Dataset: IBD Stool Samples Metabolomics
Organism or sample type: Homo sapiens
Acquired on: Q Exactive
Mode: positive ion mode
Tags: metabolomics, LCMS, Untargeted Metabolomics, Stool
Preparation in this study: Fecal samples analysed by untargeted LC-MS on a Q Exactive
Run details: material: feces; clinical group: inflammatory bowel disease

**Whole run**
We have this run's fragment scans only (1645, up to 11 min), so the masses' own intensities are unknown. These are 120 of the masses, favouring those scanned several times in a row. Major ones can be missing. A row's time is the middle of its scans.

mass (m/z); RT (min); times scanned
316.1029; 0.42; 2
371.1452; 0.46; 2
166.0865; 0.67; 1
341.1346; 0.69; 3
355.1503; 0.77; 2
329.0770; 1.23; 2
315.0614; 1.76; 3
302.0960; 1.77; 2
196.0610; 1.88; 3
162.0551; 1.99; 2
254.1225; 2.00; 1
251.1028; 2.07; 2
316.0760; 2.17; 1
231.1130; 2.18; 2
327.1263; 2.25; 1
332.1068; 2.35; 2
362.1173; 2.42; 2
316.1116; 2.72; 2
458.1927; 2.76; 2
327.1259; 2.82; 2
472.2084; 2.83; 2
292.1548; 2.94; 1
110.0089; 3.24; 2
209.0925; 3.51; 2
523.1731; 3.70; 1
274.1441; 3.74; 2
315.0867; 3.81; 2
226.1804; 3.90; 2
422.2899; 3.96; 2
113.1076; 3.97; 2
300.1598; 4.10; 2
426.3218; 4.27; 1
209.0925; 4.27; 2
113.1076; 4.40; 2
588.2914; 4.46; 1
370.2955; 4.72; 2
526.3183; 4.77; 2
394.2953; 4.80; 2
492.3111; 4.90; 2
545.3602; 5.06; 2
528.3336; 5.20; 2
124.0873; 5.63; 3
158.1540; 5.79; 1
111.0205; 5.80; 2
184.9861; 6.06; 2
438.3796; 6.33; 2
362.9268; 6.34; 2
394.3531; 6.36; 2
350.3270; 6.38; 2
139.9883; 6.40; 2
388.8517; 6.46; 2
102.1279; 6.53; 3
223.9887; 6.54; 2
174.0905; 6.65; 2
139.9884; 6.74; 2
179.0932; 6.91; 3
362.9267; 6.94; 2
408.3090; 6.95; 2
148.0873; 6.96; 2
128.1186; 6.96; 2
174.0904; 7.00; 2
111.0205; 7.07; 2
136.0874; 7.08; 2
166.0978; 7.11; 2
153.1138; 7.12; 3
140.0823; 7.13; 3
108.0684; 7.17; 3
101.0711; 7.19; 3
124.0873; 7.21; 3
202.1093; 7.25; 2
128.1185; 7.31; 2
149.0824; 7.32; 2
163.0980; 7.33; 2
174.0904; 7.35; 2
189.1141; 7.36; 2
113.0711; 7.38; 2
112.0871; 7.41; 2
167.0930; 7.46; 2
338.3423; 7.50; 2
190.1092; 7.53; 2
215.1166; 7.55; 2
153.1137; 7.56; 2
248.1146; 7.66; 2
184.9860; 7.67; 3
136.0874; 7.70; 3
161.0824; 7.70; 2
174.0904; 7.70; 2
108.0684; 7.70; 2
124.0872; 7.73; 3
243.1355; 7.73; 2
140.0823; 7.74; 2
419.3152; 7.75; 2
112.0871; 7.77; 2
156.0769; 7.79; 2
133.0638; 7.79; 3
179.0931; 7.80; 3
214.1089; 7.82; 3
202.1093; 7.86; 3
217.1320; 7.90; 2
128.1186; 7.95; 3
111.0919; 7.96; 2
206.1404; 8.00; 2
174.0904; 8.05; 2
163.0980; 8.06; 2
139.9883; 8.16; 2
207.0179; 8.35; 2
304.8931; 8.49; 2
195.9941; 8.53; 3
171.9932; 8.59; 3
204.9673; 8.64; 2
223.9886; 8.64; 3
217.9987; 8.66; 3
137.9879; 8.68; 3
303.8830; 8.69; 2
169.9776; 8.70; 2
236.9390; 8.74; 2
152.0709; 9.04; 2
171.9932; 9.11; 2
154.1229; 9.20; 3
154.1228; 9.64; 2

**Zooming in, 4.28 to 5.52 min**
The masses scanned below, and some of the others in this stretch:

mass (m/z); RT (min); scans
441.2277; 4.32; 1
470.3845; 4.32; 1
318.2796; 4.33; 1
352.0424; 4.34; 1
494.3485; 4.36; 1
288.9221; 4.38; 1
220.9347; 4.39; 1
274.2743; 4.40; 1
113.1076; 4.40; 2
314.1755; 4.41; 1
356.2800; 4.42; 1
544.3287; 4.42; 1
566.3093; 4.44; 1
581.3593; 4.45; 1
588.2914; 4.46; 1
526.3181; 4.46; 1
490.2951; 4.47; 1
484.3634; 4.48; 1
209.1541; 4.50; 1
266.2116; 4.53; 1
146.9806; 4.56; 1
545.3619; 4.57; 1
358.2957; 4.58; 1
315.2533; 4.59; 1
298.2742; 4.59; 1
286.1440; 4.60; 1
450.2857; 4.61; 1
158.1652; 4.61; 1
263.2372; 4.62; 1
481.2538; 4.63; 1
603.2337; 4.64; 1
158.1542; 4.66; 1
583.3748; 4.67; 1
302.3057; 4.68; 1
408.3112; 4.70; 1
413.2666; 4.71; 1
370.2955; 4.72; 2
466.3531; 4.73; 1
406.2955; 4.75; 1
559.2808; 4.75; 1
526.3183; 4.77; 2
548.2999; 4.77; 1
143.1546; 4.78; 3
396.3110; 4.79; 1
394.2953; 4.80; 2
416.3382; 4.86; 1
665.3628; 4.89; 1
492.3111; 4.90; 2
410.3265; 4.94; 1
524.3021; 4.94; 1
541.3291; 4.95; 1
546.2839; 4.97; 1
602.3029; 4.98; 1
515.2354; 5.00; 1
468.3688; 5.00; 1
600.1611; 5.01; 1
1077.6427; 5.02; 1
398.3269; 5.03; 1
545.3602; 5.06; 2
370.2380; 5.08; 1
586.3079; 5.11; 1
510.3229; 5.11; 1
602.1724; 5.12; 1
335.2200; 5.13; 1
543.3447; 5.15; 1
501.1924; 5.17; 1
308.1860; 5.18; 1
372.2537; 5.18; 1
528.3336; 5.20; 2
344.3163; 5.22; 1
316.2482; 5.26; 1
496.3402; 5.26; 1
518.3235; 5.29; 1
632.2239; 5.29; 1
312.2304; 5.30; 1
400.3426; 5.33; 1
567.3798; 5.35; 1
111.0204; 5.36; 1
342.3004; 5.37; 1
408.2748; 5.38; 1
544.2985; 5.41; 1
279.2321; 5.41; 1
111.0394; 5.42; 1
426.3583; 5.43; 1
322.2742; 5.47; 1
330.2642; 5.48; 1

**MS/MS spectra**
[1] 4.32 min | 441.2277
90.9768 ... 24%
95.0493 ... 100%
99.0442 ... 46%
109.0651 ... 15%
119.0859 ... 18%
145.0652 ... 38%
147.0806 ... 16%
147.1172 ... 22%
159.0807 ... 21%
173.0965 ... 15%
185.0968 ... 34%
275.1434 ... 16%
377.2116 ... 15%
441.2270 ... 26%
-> Composition C26H33O6+; not identified further. (p = 1.00).
Peak assignments: 441.2270: C26H33O6+ (precursor); 377.2116: C25H29O3+ (CH2O2 + H2O lost); 275.1434: C20H19O+ (C6H14O5 lost); 185.0968: C13H13O+; 173.0965: C12H13O+; 159.0807: C11H11O+; 147.1172: C11H15+; 147.0806: C10H11O+; 145.0652: C10H9O+; 119.0859: C9H11+; 109.0651: C7H9O+; 99.0442: C5H7O2+; 95.0493: C6H7O+

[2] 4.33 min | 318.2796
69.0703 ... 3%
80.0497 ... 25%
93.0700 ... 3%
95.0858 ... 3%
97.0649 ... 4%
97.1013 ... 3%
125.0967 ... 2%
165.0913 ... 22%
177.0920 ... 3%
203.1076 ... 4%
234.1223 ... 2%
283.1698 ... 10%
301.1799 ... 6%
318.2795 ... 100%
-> Ion formula probably C21H36NO+. A better scan would help confirm this.

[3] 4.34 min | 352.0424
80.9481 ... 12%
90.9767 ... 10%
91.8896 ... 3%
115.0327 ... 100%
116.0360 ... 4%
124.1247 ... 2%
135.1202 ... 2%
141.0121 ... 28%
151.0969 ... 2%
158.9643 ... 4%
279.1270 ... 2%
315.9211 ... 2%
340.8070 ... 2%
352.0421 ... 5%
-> Likely Meloxicam, Cc1cnc(NC(=O)C2=C(O)c3ccccc3S(=O)(=O)N2C)s1 (C14H13N3O4S2, [M+H]+). (p = 0.83).
Peak assignments: 352.0421: C14H14N3O4S2+ (precursor); 141.0121: C5H5N2OS+; 115.0327: C4H7N2S+
Chance of each structure for C14H13N3O4S2 [M+H]+: 83% Meloxicam, Cc1cnc(NC(=O)C2=C(O)c3ccccc3S(=O)(=O)N2C)s1; 3% CN1C(C(=O)N=c2sccn2C)=C(O)c2ccccc2S1(=O)=O (in silico); 14% not listed

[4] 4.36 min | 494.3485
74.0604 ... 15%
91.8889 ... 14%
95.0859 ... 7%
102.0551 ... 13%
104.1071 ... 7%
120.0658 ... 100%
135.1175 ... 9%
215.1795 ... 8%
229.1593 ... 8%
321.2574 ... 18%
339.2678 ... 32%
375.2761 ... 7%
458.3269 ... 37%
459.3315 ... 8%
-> C28H48NO6+; most likely C28H47NO6 as [M+H]+. No structure assigned. (p = 0.95).
Peak assignments: 458.3269: C28H44NO4+ (2 H2O lost); 229.1593: C16H21O+; 215.1795: C16H23+; 135.1175: C10H15+; 120.0658: C4H10NO3+; 104.1071: C5H14NO+; 102.0551: C4H8NO2+; 95.0859: C7H11+; 74.0604: C3H8NO+
Chance of each structure for C28H47NO6 [M+H]+: 6% CC(O)C(NC(=O)CCC(C)C1CCC2C3C(O)CC4CCCCC4(C)C3CC(O)C12C)C(=O)O (in silico); 6% Thr-DCA, CC(O)C(NC(=O)CCC(C)C1CCC2C3CCC4CC(O)CCC4(C)C3CC(O)C12C)C(=O)O; 88% not listed

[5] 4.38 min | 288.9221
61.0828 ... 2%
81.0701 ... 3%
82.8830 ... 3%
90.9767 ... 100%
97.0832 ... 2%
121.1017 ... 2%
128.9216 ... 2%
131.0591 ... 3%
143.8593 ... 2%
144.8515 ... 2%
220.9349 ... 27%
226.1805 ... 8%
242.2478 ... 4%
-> Reads as inorganic or metal-containing ion. (p = 0.80)

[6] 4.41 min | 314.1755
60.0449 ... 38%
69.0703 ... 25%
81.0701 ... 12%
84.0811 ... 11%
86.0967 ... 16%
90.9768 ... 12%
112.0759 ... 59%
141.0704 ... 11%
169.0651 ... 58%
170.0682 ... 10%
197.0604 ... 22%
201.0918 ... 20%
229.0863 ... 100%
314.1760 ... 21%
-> Composition C19H24NO3+; not identified further. (p = 1.00).
Peak assignments: 314.1760: C19H24NO3+ (precursor); 229.0863: C14H13O3+ (C5H11N lost); 201.0918: C13H13O2+ (C6H11NO lost); 197.0604: C13H9O2+ (C6H15NO lost); 169.0651: C12H9O+ (C7H15NO2 lost); 141.0704: C11H9+ (C8H15NO3 lost); 112.0759: C6H10NO+; 86.0967: C5H12N+; 84.0811: C5H10N+; 81.0701: C6H9+; 69.0703: C5H9+; 60.0449: C2H6NO+

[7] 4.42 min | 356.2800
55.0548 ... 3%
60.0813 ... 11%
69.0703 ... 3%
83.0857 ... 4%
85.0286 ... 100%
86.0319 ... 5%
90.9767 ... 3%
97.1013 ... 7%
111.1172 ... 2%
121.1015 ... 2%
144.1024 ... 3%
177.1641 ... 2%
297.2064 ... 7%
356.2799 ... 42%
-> Lipid: CAR 13:1 (C20H37NO4, [M+H]+).
Peak assignments: 356.2799: C20H38NO4+ (precursor); 297.2064: C17H29O4+ (C3H9N lost); 97.1013: C7H13+; 85.0286: C4H5O2+; 83.0857: C6H11+; 60.0813: C3H10N+

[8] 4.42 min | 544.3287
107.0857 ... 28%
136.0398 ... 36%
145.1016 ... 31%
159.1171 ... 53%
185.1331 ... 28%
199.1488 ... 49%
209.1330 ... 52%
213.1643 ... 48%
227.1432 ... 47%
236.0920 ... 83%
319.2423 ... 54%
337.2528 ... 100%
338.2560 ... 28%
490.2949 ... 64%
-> C31H46NO7+; most likely C31H45NO7 as [M+H]+. No structure assigned. (p = 0.92). Likely class: Steroids and steroid derivatives.
Peak assignments: 490.2949: C31H40NO4+ (3 H2O lost); 337.2528: C24H33O+; 319.2423: C24H31+; 236.0920: C12H14NO4+; 227.1432: C16H19O+; 213.1643: C16H21+; 209.1330: C16H17+; 199.1488: C15H19+; 185.1331: C14H17+; 159.1171: C12H15+; 145.1016: C11H13+; 136.0398: C7H6NO2+; 107.0857: C8H11+
Chance of each structure for C31H45NO7 [M+H]+: 17% CC(CCC(=O)Nc1ccc(O)c(C(=O)O)c1)C1CCC2C3C(O)CC4CC(O)CCC4(C)C3CC(O)C12C (in silico); 83% not listed

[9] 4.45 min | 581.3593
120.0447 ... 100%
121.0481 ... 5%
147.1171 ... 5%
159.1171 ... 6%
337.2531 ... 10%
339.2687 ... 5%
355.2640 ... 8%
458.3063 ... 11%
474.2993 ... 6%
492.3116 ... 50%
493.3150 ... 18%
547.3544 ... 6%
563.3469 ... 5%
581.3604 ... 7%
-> Ion formula probably C34H49N2O6+. (p = 0.60).
Peak assignments: 581.3604: C34H49N2O6+ (precursor); 492.3116: C31H42NO4+ (C3H7NO2 lost); 458.3063: C31H40NO2+ (C3H9NO4 lost); 355.2640: C24H35O2+; 339.2687: C24H35O+; 337.2531: C24H33O+; 159.1171: C12H15+; 147.1171: C11H15+; 120.0447: C7H6NO+

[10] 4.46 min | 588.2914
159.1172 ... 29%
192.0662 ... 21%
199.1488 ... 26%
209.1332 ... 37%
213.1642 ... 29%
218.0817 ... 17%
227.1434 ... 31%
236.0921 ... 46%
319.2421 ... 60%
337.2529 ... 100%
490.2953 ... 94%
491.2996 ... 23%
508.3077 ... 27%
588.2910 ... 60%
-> Elutes with scan 8, and the two masses fit one molecule, C31H45NO7, as [M+H]+ there and [M+2Na-H]+ here. Going by this scan only: By mass alone: 159.1172 C12H15+.

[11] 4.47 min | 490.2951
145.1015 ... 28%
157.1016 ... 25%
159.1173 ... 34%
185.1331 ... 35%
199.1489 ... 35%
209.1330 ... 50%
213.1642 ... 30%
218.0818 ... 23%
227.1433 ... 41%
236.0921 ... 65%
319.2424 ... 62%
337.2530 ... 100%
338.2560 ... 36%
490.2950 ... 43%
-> Ion formula probably C31H40NO4+. This ion alone may not settle the call. (p = 0.51).
Peak assignments: 490.2950: C31H40NO4+ (precursor); 337.2530: C24H33O+ (C7H7NO3 lost); 319.2424: C24H31+ (C7H9NO4 lost); 236.0921: C12H14NO4+; 227.1433: C16H19O+; 218.0818: C12H12NO3+; 213.1642: C16H21+; 209.1330: C16H17+; 199.1489: C15H19+; 185.1331: C14H17+; 159.1173: C12H15+; 157.1016: C12H13+; 145.1015: C11H13+

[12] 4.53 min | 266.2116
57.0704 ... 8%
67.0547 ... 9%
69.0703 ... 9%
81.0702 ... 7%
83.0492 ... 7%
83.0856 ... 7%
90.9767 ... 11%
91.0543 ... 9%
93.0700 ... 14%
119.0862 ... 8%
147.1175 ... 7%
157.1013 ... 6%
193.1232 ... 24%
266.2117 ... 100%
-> Ion formula probably C16H28NO2+. (p = 0.59).
Peak assignments: 266.2117: C16H28NO2+ (precursor); 193.1232: C12H17O2+ (C4H11N lost); 147.1175: C11H15+ (C5H13NO2 lost); 119.0862: C9H11+ (C7H17NO2 lost); 93.0700: C7H9+ (C9H19NO2 lost); 91.0543: C7H7+ (C9H21NO2 lost); 83.0856: C6H11+ (C10H17NO2 lost); 83.0492: C5H7O+ (C11H21NO lost); 81.0702: C6H9+ (C10H19NO2 lost); 69.0703: C5H9+ (C11H19NO2 lost); 67.0547: C5H7+ (C11H21NO2 lost); 57.0704: C4H9+

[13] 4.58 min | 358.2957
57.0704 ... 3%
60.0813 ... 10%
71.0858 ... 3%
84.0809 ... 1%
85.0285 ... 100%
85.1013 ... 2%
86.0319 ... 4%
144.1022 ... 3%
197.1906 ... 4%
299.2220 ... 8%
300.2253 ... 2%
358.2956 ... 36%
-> Level 3: CAR 13:0 | C20H39NO4 | [M+H]+.
Peak assignments: 358.2956: C20H40NO4+ (precursor); 299.2220: C17H31O4+ (C3H9N lost); 85.0285: C4H5O2+; 60.0813: C3H10N+

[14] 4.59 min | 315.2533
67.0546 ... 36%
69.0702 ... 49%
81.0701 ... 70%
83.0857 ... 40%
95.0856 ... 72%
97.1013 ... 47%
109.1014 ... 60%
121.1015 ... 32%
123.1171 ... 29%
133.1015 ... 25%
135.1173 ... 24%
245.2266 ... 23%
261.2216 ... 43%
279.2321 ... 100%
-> C18H35O4+; most likely C18H34O4 as [M+H]+. No structure assigned. (p = 0.79).
Peak assignments: 279.2321: C18H31O2+ (2 H2O lost); 261.2216: C18H29O+ (3 H2O lost); 135.1173: C10H15+; 133.1015: C10H13+; 123.1171: C9H15+ (C9H20O4 lost); 121.1015: C9H13+; 109.1014: C8H13+; 97.1013: C7H13+; 95.0856: C7H11+; 83.0857: C6H11+; 81.0701: C6H9+; 69.0702: C5H9+; 67.0546: C5H7+
Chance of each structure for C18H34O4 [M+H]+: 10% 18-hydroxy-(9,10)-epoxy-octadecanoate, O=C(O)CCCCCCCC1OC1CCCCCCCCO; 90% not listed

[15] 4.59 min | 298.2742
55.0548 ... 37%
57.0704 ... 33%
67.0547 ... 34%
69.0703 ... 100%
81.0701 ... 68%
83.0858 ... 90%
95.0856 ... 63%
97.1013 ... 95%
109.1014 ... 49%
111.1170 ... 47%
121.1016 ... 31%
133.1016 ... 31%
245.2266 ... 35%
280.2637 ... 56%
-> Composition C18H36NO2+; not identified further. (p = 1.00).
Peak assignments: 280.2637: C18H34NO+ (H2O lost); 245.2266: C18H29+ (2 H2O + NH3 lost); 133.1016: C10H13+; 121.1016: C9H13+; 111.1170: C8H15+ (C10H21NO2 lost); 109.1014: C8H13+ (C10H23NO2 lost); 97.1013: C7H13+; 95.0856: C7H11+; 83.0858: C6H11+; 81.0701: C6H9+; 69.0703: C5H9+; 67.0547: C5H7+; 57.0704: C4H9+; 55.0548: C4H7+

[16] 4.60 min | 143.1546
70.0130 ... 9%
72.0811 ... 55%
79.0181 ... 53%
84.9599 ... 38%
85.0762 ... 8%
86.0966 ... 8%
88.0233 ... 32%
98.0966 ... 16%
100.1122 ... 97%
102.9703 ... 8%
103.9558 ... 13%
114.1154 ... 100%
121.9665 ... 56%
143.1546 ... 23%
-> Composition C8H19N2+; not identified further. (p = 0.90).
Peak assignments: 143.1546: C8H19N2+ (precursor); 100.1122: C6H14N+ (C2H5N lost); 98.0966: C6H12N+ (C2H7N lost); 86.0966: C5H12N+ (C3H7N lost); 85.0762: C4H9N2+ (C4H10 lost); 72.0811: C4H10N+ (C4H9N lost)

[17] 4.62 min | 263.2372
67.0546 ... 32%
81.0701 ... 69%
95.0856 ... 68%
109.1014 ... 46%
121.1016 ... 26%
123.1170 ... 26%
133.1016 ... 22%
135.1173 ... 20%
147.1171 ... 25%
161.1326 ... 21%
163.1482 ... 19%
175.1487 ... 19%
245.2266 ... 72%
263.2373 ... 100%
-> Composition C18H31O+; not identified further. (p = 1.00). Likely class: Fatty Acyls.
Peak assignments: 263.2373: C18H31O+ (precursor); 245.2266: C18H29+ (H2O lost); 175.1487: C13H19+ (C5H12O lost); 163.1482: C12H19+ (C6H12O lost); 161.1326: C12H17+ (C6H14O lost); 147.1171: C11H15+ (C7H16O lost); 135.1173: C10H15+ (C8H16O lost); 133.1016: C10H13+ (C8H18O lost); 123.1170: C9H15+ (C9H16O lost); 121.1016: C9H13+ (C9H18O lost); 109.1014: C8H13+ (C10H18O lost); 95.0856: C7H11+ (C11H20O lost); 81.0701: C6H9+ (C12H22O lost); 67.0546: C5H7+ (C13H24O lost)

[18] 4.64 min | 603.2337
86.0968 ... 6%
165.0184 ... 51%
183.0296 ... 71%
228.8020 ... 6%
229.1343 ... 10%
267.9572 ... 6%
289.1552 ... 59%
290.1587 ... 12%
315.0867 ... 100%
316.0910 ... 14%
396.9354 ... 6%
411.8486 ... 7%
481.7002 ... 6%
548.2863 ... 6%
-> By mass alone: 86.0968 C5H12N+. Ranked ion formulas (unconfirmed): C33H35N2O9+, score 0.09.

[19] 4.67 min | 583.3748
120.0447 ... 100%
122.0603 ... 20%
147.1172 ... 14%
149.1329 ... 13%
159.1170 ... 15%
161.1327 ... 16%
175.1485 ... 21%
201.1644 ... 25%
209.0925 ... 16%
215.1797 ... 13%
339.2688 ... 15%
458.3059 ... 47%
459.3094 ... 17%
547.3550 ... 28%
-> C34H51N2O6+; most likely C34H50N2O6 as [M+H]+. No structure assigned. (p = 0.98).
Peak assignments: 547.3550: C34H47N2O4+ (2 H2O lost); 458.3059: C31H40NO2+; 339.2688: C24H35O+; 215.1797: C16H23+; 209.0925: C10H13N2O3+; 201.1644: C15H21+; 175.1485: C13H19+; 161.1327: C12H17+; 159.1170: C12H15+; 149.1329: C11H17+; 147.1172: C11H15+; 122.0603: C7H8NO+; 120.0447: C7H6NO+

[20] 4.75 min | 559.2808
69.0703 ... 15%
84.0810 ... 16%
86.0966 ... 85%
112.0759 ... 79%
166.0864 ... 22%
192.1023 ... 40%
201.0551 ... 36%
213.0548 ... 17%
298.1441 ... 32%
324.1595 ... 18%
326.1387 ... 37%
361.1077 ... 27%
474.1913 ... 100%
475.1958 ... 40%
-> C33H39N2O6+; most likely C33H38N2O6 as [M+H]+. No structure assigned. (p = 0.98).
Peak assignments: 474.1913: C28H28NO6+ (C5H11N lost); 361.1077: C22H17O5+ (C11H22N2O lost); 326.1387: C19H20NO4+; 324.1595: C20H22NO3+; 298.1441: C18H20NO3+; 213.0548: C13H9O3+; 201.0551: C12H9O3+; 192.1023: C11H14NO2+; 166.0864: C9H12NO2+; 112.0759: C6H10NO+; 86.0966: C5H12N+; 84.0810: C5H10N+; 69.0703: C5H9+

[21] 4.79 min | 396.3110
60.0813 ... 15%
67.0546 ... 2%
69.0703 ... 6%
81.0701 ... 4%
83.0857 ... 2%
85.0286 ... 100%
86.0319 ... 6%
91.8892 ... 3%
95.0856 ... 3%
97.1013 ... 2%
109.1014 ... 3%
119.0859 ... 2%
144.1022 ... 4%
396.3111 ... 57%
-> Composition C23H42NO4+; not identified further. (p = 1.00). Likely class: Fatty Acyls.
Peak assignments: 396.3111: C23H42NO4+ (precursor); 144.1022: C7H14NO2+; 85.0286: C4H5O2+; 81.0701: C6H9+; 69.0703: C5H9+; 60.0813: C3H10N+

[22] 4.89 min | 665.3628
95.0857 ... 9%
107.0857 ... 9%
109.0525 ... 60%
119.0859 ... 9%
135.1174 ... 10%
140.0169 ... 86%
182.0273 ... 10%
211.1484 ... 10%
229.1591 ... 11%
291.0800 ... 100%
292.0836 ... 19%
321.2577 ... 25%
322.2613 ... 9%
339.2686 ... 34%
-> By mass alone: 135.1174 C10H15+, 119.0859 C9H11+, 107.0857 C8H11+, 95.0857 C7H11+.

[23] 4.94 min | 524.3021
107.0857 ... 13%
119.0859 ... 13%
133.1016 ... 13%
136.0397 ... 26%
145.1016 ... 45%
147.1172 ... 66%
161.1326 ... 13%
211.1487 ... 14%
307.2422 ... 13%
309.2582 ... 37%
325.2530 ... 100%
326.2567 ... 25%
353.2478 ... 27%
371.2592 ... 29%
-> By mass alone: 161.1326 C12H17+, 147.1172 C11H15+, 145.1016 C11H13+, 133.1016 C10H13+, 119.0859 C9H11+, 107.0857 C8H11+. Ranked ion formulas (unconfirmed): C31H42NO6+, score 0.39.

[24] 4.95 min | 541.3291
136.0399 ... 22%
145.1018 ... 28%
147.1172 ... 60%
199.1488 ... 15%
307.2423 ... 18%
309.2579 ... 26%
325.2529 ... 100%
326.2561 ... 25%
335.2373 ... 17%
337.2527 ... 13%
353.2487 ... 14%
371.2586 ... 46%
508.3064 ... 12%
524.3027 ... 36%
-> Mass differences fit NH3 to 524.3027. By mass alone: 147.1172 C11H15+, 145.1018 C11H13+. Ranked ion formulas (unconfirmed): C31H45N2O6+, score 0.16.

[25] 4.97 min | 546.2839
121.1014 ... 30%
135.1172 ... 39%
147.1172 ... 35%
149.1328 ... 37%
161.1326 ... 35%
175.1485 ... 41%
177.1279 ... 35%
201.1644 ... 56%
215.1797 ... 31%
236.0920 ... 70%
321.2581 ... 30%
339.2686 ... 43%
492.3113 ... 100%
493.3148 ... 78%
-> By mass alone: 161.1326 C12H17+, 149.1328 C11H17+, 147.1172 C11H15+, 135.1172 C10H15+, 121.1014 C9H13+.

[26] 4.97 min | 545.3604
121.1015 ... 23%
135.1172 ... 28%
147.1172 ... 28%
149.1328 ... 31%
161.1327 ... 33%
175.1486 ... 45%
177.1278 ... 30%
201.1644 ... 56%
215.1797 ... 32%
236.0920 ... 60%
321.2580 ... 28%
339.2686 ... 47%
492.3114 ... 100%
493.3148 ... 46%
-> [M+NH4]+ of C31H45NO6; a weak lead is CC(CCC(=O)Nc1ccc(O)c(C(=O)O)c1)C1CCC2C3C(O)CC4CC(O)CCC4(C)C3CCC12C or something close to it. (p = 0.51). Likely class: Steroids and steroid derivatives.
Peak assignments: 492.3114: C31H42NO4+ (2 H2O + NH3 lost); 339.2686: C24H35O+; 321.2580: C24H33+; 236.0920: C12H14NO4+; 215.1797: C16H23+; 201.1644: C15H21+; 177.1278: C12H17O+; 175.1486: C13H19+; 161.1327: C12H17+; 149.1328: C11H17+; 147.1172: C11H15+; 135.1172: C10H15+; 121.1015: C9H13+
Chance of each structure for C31H45NO6 [M+NH4]+: 39% CC(CCC(=O)Nc1ccc(O)c(C(=O)O)c1)C1CCC2C3C(O)CC4CC(O)CCC4(C)C3CCC12C; 61% not listed

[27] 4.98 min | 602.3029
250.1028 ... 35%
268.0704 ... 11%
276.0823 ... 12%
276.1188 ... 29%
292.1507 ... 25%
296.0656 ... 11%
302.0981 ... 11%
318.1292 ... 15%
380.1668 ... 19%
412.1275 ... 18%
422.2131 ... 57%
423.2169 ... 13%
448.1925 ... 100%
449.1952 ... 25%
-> [M+H]+ of C35H40FN3O5; a weak lead is CNCc1cccc(NC(=O)c2c(-c3ccccc3)c(-c3ccc(F)cc3)n(CCC(O)CC(O)CC(=O)O)c2C(C)C)c1 or something close to it. (p = 0.52).
Peak assignments: 448.1925: C27H27FNO4+ (C8H14N2O lost); 380.1668: C23H23FNO3+; 302.0981: C20H13FNO+; 292.1507: C20H19FN+; 276.1188: C19H15FN+; 250.1028: C17H13FN+

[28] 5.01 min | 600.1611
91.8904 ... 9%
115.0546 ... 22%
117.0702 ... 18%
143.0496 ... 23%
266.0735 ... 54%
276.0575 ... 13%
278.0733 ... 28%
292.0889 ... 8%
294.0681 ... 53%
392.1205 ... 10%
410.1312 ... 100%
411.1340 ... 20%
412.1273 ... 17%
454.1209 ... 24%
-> By mass alone: 117.0702 C9H9+, 115.0546 C9H7+. Ranked ion formulas (unconfirmed): C22H36NO14P2+, score 0.37.

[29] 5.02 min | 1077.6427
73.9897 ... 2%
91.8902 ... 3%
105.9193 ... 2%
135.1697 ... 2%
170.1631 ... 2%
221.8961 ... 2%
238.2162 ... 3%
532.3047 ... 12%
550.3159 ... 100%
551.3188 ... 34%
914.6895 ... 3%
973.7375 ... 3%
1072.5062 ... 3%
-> Comes out with scan 26, and the two masses fit one molecule, C31H45NO6, as [M+NH4]+ there and [2M+Na]+ here. That would make the ion C62H90N2NaO12+.

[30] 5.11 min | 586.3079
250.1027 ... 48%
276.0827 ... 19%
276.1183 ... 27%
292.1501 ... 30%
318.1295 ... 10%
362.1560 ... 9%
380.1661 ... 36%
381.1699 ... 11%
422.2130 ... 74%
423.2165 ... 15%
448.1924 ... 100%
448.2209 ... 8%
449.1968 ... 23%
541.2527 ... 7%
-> C35H41FN3O4+; most likely C35H40FN3O4 as [M+H]+. No structure assigned. (p = 0.83).
Peak assignments: 448.1924: C27H27FNO4+ (C8H14N2 lost); 362.1560: C23H21FNO2+; 318.1295: C21H17FNO+; 292.1501: C20H19FN+; 276.1183: C19H15FN+; 276.0827: C18H11FNO+; 250.1027: C17H13FN+

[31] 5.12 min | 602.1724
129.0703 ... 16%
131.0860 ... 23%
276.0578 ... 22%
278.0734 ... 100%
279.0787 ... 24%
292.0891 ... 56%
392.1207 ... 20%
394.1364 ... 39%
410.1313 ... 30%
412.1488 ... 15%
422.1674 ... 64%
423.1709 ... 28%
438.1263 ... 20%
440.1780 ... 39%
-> By mass alone: 131.0860 C10H11+, 129.0703 C10H9+.

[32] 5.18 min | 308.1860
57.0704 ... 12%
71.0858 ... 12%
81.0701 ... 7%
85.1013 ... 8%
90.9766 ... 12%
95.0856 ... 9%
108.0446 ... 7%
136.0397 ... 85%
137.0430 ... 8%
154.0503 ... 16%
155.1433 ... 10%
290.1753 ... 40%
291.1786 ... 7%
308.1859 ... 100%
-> [M+H]+ of C17H25NO4; best candidate, uncertain: 5-(decanoylamino)-2-hydroxybenzoic acid, CCCCCCCCCC(=O)Nc1ccc(O)c(C(=O)O)c1. (p = 0.68). Likely class: Benzene and substituted derivatives.
Peak assignments: 308.1859: C17H26NO4+ (precursor); 290.1753: C17H24NO3+ (H2O lost); 155.1433: C10H19O+ (C7H7NO3 lost); 154.0503: C7H8NO3+ (C10H18O lost); 136.0397: C7H6NO2+ (C10H20O2 lost); 108.0446: C6H6NO+; 95.0856: C7H11+; 85.1013: C6H13+; 81.0701: C6H9+; 71.0858: C5H11+; 57.0704: C4H9+
Chance of each structure for C17H25NO4 [M+H]+: 68% 5-(decanoylamino)-2-hydroxybenzoic acid, CCCCCCCCCC(=O)Nc1ccc(O)c(C(=O)O)c1; 32% not listed

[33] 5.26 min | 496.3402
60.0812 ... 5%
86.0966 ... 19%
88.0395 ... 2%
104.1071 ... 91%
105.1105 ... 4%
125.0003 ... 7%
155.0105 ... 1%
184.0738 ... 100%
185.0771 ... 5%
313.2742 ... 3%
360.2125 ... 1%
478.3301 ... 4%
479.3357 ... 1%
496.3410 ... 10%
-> Fragments are those of a lysophosphatidylcholine. Mass fits LPC 16:0, C24H50NO7P, as [M+H]+. Branching and the place of the chain on the backbone are not determined.
Peak assignments: 496.3410: C24H51NO7P+ (precursor); 478.3301: C24H49NO6P+ (H2O lost); 184.0738: C5H15NO4P+; 125.0003: C2H6O4P+; 104.1071: C5H14NO+; 86.0966: C5H12N+; 60.0812: C3H10N+

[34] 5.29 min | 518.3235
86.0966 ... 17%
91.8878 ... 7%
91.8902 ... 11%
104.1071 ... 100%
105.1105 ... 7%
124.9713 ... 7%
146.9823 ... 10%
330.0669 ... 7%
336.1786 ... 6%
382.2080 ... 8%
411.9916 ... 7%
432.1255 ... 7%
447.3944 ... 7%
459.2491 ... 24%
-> Elutes with scan 33, and together they fit one molecule, C24H50NO7P, as [M+H]+ there and [M+Na]+ here. A weak lead: LPC 16:0, C24H50NO7P, [M+Na]+. (p = 0.57).
Peak assignments: 459.2491: C21H41NaO7P+ (C3H9N lost); 146.9823: C2H5NaO4P+; 104.1071: C5H14NO+; 86.0966: C5H12N+

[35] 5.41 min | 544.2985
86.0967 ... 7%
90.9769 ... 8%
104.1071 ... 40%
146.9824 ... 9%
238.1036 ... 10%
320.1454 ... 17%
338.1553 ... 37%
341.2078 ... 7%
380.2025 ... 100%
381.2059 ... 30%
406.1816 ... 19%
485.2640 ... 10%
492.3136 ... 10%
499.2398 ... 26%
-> By mass alone: 104.1071 C5H14NO+, 86.0967 C5H12N+. Possible markers: 104.1071 (choline).

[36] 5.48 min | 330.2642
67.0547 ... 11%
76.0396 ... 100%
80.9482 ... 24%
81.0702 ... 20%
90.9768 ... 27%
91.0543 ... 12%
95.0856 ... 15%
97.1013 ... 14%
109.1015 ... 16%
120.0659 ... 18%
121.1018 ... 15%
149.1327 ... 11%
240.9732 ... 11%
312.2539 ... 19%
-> [M+H]+ of C18H35NO4; a weak lead is 3-hydroxyhexadecanoyl glycine, CCCCCCCCCCCCCC(O)CC(=O)NCC(=O)O or something close to it. (p = 0.66).
Peak assignments: 312.2539: C18H34NO3+ (H2O lost); 149.1327: C11H17+; 121.1018: C9H13+; 120.0659: C4H10NO3+; 109.1015: C8H13+; 97.1013: C7H13+; 95.0856: C7H11+; 91.0543: C7H7+; 81.0702: C6H9+; 76.0396: C2H6NO2+; 67.0547: C5H7+

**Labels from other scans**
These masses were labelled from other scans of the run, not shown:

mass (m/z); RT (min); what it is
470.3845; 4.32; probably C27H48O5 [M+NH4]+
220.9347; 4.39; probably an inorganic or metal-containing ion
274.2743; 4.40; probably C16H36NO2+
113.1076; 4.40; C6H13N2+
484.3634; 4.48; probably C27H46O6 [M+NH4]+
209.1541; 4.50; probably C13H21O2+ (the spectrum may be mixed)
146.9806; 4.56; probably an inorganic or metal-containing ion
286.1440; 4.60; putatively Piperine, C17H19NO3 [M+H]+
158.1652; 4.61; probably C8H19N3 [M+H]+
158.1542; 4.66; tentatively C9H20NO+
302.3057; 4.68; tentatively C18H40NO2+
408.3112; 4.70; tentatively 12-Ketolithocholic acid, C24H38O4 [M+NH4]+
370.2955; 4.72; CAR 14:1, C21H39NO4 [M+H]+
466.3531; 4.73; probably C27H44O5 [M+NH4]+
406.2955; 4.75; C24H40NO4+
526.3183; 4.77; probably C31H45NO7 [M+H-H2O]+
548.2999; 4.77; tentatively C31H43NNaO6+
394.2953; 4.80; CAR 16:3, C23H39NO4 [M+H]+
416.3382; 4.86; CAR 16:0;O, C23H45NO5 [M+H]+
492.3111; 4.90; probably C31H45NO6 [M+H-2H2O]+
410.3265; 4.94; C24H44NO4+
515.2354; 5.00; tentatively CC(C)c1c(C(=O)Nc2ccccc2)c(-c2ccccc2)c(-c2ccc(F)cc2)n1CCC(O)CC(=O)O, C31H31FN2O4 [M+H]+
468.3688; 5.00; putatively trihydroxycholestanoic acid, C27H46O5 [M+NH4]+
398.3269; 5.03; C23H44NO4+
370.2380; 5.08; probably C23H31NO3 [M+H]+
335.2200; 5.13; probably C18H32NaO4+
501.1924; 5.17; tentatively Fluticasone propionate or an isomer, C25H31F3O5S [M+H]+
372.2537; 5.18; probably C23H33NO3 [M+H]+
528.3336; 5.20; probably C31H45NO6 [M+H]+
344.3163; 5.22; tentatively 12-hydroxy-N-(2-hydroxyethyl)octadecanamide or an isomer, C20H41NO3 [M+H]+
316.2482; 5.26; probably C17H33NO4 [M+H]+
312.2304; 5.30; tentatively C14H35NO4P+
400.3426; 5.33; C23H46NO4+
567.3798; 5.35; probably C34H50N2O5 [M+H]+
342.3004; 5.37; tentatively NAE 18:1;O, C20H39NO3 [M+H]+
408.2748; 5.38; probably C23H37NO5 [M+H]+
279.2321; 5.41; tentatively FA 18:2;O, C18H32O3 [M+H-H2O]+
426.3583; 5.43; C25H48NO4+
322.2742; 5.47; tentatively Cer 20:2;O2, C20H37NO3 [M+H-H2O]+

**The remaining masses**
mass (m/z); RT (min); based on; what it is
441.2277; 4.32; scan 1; C26H33O6+
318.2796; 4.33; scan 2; tentatively C21H36NO+
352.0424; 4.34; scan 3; likely Meloxicam, C14H13N3O4S2 [M+H]+
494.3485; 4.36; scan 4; probably C28H47NO6 [M+H]+
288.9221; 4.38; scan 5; probably an inorganic or metal-containing ion
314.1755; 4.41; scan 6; C19H24NO3+
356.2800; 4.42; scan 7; CAR 13:1, C20H37NO4 [M+H]+
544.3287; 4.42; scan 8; probably C31H45NO7 [M+H]+
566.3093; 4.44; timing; probably [M+Na]+ of the molecule that gives 544.3287 (C31H45NO7)
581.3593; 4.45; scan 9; tentatively C34H49N2O6+
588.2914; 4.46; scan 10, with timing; probably [M+2Na-H]+ of the molecule that gives 544.3287 (C31H45NO7)
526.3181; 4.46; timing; probably [M+H-H2O]+ of the molecule that gives 544.3287 (C31H45NO7)
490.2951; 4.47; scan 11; tentatively C31H40NO4+
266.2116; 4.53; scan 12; tentatively C16H28NO2+
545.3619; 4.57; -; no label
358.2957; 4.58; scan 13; CAR 13:0, C20H39NO4 [M+H]+
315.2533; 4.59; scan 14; probably C18H34O4 [M+H]+
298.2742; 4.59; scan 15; C18H36NO2+
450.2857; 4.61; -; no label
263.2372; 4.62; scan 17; C18H31O+
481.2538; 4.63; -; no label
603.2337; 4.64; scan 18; no label
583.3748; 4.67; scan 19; probably C34H50N2O6 [M+H]+
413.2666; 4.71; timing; probably [M+Na]+ of the molecule that gives 408.3112 (tentatively 12-Ketolithocholic acid)
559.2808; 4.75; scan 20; probably C33H38N2O6 [M+H]+
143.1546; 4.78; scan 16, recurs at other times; C8H19N2+ (perhaps background, or a peak's tail)
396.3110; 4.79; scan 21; C23H42NO4+
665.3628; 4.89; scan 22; no label
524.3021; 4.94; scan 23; no label
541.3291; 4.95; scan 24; no label
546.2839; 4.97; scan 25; no label
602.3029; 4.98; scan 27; tentatively CNCc1cccc(NC(=O)c2c(-c3ccccc3)c(-c3ccc(F)cc3)n(CCC(O)CC(O)CC(=O)O)c2C(C)C)c1 or an isomer, C35H40FN3O5 [M+H]+
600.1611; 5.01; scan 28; no label
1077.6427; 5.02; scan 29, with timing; probably [2M+Na]+ of the molecule that gives 545.3602 (C31H45NO6)
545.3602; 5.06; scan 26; tentatively CC(CCC(=O)Nc1ccc(O)c(C(=O)O)c1)C1CCC2C3C(O)CC4CC(O)CCC4(C)C3CCC12C or an isomer, C31H45NO6 [M+NH4]+
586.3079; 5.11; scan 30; probably C35H40FN3O4 [M+H]+
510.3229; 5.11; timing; probably [M+H-H2O]+ of the molecule that gives 545.3602 (C31H45NO6)
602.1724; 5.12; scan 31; no label
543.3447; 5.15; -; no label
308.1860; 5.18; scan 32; tentatively 5-(decanoylamino)-2-hydroxybenzoic acid, C17H25NO4 [M+H]+
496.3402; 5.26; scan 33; LPC 16:0, C24H50NO7P [M+H]+
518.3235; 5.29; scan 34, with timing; probably [M+Na]+ of the molecule that gives 496.3402 (LPC 16:0)
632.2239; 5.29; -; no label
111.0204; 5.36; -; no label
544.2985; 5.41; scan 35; no label
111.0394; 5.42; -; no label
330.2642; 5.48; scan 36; tentatively 3-hydroxyhexadecanoyl glycine or an isomer, C18H35NO4 [M+H]+

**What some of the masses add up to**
- At 4.42 min, 4 masses probably come from one molecule, C31H45NO7: 544.3287 [M+H]+, 566.3093 [M+Na]+, 526.3181 [M+H-H2O]+ and 588.2914 [M+2Na-H]+.
- At 4.70 min, 2 masses probably come from one molecule, tentatively 12-Ketolithocholic acid (C24H38O4): 408.3112 [M+NH4]+ and 413.2666 [M+Na]+.
- At 5.06 min, 3 masses probably come from one molecule, tentatively CC(CCC(=O)Nc1ccc(O)c(C(=O)O)c1)C1CCC2C3C(O)CC4CC(O)CCC4(C)C3CCC12C or an isomer (C31H45NO6): 545.3602 [M+NH4]+, 510.3229 [M+H-H2O]+ and 1077.6427 [2M+Na]+.
- At 5.26 min, 2 masses probably come from one molecule, LPC 16:0 (C24H50NO7P): 496.3402 [M+H]+ and 518.3235 [M+Na]+.